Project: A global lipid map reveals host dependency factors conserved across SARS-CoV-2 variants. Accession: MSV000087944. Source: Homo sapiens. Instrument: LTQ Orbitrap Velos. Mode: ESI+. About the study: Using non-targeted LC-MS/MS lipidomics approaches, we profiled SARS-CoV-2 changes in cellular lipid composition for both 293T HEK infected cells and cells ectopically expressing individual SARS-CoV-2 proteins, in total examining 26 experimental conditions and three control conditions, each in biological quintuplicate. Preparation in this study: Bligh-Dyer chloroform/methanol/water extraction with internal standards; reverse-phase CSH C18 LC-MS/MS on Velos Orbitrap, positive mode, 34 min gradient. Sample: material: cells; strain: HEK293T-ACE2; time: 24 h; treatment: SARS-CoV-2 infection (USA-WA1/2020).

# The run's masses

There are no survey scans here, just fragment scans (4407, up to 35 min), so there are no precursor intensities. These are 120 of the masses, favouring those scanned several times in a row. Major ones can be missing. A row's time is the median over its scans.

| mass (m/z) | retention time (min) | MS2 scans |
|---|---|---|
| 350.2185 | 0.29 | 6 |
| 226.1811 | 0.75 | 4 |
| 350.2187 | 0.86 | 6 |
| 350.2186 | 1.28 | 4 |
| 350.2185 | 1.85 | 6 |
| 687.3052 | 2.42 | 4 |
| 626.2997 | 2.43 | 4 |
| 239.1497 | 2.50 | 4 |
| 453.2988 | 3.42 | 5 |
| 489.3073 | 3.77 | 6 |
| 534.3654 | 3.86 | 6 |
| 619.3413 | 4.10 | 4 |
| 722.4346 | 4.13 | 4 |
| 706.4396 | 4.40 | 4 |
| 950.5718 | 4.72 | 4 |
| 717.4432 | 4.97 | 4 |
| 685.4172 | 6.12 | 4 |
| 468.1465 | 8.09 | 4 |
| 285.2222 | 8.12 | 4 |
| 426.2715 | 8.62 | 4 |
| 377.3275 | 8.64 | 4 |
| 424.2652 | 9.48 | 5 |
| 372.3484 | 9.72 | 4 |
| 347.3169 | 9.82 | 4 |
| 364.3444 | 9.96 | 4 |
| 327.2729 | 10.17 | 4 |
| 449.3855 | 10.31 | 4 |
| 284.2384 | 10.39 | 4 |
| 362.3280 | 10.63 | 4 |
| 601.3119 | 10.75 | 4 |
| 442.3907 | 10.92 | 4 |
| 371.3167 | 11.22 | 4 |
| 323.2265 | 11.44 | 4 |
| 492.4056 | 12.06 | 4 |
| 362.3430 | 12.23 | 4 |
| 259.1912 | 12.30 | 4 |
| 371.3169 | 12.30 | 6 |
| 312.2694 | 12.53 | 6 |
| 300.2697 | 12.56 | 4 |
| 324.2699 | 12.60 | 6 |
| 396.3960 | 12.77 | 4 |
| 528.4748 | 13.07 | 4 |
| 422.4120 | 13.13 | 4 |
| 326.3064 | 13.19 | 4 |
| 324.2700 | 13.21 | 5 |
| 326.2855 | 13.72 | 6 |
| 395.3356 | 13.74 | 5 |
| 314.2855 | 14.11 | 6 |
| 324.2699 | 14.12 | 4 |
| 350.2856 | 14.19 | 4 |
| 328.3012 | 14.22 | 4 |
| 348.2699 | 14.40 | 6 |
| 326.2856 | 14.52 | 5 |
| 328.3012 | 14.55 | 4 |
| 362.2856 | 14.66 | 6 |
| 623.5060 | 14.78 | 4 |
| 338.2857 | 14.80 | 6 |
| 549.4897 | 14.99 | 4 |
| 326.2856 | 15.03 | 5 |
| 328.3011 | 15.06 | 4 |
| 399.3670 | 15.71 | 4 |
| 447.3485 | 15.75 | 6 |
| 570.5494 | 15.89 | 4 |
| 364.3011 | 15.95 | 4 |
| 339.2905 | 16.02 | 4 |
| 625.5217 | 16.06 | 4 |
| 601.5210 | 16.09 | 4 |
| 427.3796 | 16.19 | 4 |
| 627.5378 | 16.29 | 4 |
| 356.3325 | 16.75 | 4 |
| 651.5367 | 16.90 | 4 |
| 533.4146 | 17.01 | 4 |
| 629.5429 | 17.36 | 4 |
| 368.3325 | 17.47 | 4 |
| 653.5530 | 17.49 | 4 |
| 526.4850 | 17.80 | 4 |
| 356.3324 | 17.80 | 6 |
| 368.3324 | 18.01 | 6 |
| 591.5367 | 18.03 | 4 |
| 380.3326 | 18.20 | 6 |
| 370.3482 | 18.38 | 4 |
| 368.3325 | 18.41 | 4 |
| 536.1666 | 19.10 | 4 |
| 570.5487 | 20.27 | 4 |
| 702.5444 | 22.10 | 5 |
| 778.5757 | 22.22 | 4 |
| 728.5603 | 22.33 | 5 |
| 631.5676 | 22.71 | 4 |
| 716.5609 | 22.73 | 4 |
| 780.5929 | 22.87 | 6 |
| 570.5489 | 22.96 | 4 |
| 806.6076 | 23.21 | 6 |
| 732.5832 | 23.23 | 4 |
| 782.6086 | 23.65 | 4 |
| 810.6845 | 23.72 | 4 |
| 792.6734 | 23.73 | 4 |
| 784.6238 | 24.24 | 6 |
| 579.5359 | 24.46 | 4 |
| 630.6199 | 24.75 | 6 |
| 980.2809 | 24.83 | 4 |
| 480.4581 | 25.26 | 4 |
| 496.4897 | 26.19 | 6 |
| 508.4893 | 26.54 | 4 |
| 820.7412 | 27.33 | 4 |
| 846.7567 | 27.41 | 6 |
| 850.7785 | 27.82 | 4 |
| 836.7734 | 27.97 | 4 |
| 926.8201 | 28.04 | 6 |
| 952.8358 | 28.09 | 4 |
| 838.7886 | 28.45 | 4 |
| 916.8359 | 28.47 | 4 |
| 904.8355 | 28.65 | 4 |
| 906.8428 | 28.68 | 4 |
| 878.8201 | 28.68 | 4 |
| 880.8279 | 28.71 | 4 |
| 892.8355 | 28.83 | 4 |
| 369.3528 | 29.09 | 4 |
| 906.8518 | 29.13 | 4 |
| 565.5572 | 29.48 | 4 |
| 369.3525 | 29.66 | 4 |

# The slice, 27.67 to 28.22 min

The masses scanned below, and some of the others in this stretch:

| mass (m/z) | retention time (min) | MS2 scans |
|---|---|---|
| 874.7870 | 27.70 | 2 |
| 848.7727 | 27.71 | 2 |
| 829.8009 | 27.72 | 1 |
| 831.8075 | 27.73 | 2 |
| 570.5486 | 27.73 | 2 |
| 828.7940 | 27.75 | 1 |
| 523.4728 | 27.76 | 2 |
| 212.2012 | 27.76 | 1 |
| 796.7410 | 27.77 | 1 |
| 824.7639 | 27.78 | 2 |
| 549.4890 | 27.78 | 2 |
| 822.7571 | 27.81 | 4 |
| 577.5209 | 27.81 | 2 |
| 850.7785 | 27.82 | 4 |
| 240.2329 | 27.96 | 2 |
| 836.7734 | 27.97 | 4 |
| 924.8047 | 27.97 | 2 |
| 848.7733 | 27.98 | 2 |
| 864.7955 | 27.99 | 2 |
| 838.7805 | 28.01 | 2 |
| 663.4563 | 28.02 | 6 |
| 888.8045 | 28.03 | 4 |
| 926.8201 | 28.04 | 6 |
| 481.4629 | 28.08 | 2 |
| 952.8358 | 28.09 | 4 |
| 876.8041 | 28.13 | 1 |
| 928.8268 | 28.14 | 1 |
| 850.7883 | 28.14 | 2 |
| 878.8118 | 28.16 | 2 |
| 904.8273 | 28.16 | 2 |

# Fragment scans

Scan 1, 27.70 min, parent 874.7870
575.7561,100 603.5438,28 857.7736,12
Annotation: Ion formula probably C55H104NO6+.

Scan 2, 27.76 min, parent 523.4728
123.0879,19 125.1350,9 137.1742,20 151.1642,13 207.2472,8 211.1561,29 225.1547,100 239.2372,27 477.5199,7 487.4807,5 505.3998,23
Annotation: The ion is C33H63O4+. This scan alone may not settle the call. Some main peaks are unassigned, so the spectrum may be mixed.

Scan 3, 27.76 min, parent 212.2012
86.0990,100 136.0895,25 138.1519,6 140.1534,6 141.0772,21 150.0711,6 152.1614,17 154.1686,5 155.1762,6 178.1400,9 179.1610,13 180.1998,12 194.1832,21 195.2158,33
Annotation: Ion formula probably C13H26NO+. This scan alone may not settle the call. Some main peaks are unassigned, so the spectrum may be mixed.

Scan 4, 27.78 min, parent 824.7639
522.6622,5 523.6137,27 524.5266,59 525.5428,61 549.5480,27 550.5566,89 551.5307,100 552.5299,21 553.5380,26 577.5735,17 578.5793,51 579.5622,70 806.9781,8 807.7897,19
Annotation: Ion formula probably C51H100NO6+. The selected precursor is its M+2 isotope peak. (p = 0.50)

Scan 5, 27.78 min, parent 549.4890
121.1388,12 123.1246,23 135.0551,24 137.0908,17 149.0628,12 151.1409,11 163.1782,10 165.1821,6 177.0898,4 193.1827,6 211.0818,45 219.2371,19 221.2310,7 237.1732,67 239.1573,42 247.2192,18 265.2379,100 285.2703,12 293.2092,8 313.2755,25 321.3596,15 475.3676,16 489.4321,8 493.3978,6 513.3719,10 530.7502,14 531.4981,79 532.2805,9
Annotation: The ion is C35H65O4+. This scan alone may not settle the call. Some main peaks are unassigned, so the spectrum may be mixed.

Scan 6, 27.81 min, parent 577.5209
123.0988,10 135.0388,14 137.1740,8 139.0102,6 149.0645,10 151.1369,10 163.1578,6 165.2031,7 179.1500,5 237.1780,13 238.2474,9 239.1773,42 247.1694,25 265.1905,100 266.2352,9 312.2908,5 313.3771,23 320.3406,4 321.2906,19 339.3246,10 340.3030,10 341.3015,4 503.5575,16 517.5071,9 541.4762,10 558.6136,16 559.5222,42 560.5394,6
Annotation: The ion is C37H69O4+. This scan alone may not settle the call. Some main peaks are unassigned, so the spectrum may be mixed.

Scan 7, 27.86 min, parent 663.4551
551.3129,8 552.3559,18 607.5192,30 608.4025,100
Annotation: [M+H]+ of C42H63O4P, probably Tris(2,4-di-tert-butylphenyl)phosphate, CC(C)(C)c1ccc(OP(=O)(Oc2ccc(C(C)(C)C)cc2C(C)(C)C)Oc2ccc(C(C)(C)C)cc2C(C)(C)C)c(C(C)(C)C)c1. (p = 0.78). Likely class: Organic phosphoric acids and derivatives. This scan alone may not settle the call.
Peaks: 608.4025: C38H57O4P+•
Possible structures for C42H63O4P [M+H]+ (probability): Tris(2,4-di-tert-butylphenyl)phosphate, CC(C)(C)c1ccc(OP(=O)(Oc2ccc(C(C)(C)C)cc2C(C)(C)C)Oc2ccc(C(C)(C)C)cc2C(C)(C)C)c(C(C)(C)C)c1 78%; something else 22%

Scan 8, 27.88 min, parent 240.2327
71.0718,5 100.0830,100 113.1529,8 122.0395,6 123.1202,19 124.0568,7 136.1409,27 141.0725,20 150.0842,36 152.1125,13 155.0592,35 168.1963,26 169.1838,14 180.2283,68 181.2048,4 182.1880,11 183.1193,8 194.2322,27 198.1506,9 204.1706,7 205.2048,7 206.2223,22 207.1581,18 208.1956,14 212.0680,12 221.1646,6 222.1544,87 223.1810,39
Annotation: Ion formula probably C15H30NO+. This scan alone may not settle the call. Some main peaks are unassigned, so the spectrum may be mixed.

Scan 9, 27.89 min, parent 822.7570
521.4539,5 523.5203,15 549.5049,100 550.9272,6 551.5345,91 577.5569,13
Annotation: Ion formula probably C51H100NO6+. This scan alone may not settle the call.

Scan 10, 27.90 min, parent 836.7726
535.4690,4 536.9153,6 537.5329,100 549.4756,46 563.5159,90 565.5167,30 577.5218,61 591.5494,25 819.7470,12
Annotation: The ion is C52H102NO6+.

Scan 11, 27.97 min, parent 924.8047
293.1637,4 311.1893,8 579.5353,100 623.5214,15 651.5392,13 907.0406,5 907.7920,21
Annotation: Likely formula C59H102O6 ([M+NH4]+, ion C59H106NO6+). This scan alone may not settle the call. (p = 0.82).
Peaks: 579.5353: C37H71O4+; 651.5392: C43H71O4+

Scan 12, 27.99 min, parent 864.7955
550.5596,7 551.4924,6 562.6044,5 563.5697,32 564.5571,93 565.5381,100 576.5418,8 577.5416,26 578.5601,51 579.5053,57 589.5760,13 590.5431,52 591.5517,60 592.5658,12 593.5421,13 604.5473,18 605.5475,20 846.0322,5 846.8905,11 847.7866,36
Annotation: Ion formula probably C54H104NO6+. The selected precursor is its M+2 isotope peak.

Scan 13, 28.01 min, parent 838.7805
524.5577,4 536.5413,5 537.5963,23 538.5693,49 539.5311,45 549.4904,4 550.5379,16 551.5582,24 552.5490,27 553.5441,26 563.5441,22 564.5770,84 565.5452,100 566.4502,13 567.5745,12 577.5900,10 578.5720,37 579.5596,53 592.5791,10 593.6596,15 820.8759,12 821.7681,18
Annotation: The ion is C52H102NO6+. (p = 0.90) Likely class: Glycerolipids. The selected precursor is its M+2 isotope peak.

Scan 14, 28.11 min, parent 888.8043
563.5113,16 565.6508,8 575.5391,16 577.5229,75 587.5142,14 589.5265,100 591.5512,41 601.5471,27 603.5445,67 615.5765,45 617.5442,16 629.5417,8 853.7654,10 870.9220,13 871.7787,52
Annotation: The ion is C56H106NO6+.

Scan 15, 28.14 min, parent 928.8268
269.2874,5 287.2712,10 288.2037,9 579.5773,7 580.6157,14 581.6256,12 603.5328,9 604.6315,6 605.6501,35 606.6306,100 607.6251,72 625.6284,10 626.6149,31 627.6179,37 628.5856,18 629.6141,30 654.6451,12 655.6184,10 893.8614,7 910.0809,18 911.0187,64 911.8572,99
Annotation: Ion formula probably C59H108NO6+. The selected precursor is its M+2 isotope peak.

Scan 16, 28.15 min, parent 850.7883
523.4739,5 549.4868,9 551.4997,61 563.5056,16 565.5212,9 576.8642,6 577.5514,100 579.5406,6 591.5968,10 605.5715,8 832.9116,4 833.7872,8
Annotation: The ion is C53H104NO6+.

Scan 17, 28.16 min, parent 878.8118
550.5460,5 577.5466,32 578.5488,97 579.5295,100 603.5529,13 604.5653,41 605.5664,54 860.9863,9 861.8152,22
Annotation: Ion formula probably C55H106NO6+. The selected precursor is its M+2 isotope peak.

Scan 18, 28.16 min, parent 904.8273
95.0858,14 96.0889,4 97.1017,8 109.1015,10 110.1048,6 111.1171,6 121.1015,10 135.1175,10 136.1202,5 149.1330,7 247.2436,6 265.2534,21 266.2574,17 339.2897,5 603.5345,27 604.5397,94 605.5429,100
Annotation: Ion formula probably C57H108NO6+. The selected precursor is its M+2 isotope peak.

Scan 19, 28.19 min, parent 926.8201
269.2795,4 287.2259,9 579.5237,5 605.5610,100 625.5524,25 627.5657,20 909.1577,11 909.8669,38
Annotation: Ion formula probably C59H108NO6+.

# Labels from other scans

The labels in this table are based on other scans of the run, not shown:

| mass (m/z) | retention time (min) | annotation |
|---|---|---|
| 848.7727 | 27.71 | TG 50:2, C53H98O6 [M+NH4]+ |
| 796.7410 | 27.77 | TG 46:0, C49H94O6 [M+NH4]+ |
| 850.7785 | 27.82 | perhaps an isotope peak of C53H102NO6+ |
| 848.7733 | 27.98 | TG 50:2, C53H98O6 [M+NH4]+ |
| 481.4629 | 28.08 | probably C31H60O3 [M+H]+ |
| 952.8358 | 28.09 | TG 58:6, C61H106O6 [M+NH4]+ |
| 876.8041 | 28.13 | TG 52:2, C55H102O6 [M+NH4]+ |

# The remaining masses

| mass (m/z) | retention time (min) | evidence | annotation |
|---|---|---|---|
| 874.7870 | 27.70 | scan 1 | tentatively C55H104NO6+ |
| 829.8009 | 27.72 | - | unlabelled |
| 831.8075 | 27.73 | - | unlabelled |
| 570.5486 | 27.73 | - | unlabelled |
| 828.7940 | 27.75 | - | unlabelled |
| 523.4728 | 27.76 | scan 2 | probably C33H63O4+ (the spectrum may be mixed) |
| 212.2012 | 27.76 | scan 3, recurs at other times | tentatively C13H26NO+ (the spectrum may be mixed) (perhaps background, or a peak's tail) |
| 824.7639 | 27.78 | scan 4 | perhaps an isotope peak of C51H100NO6+ |
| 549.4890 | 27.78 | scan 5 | probably C35H65O4+ (the spectrum may be mixed) |
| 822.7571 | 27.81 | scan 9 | tentatively C51H100NO6+ |
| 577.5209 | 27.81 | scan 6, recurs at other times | probably C37H69O4+ (the spectrum may be mixed) (perhaps background, or a peak's tail) |
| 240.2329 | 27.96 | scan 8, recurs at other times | tentatively C15H30NO+ (the spectrum may be mixed) (perhaps background, or a peak's tail) |
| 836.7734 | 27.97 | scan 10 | probably C52H102NO6+ |
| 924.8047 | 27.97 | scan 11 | probably C59H102O6 [M+NH4]+ |
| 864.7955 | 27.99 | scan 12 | perhaps an isotope peak of C54H104NO6+ |
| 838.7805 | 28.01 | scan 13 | perhaps an isotope peak of C52H102NO6+ |
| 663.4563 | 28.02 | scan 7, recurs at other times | likely Tris(2,4-di-tert-butylphenyl)phosphate, C42H63O4P [M+H]+, usually a lab contaminant (perhaps background, or a peak's tail) |
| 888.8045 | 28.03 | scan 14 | probably C56H106NO6+ |
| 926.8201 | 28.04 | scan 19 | tentatively C59H108NO6+ |
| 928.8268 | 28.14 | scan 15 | perhaps an isotope peak of C59H108NO6+ |
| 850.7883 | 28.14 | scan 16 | probably C53H104NO6+ |
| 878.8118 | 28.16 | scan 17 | perhaps an isotope peak of C55H106NO6+ |
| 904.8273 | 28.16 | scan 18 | perhaps an isotope peak of C57H108NO6+ |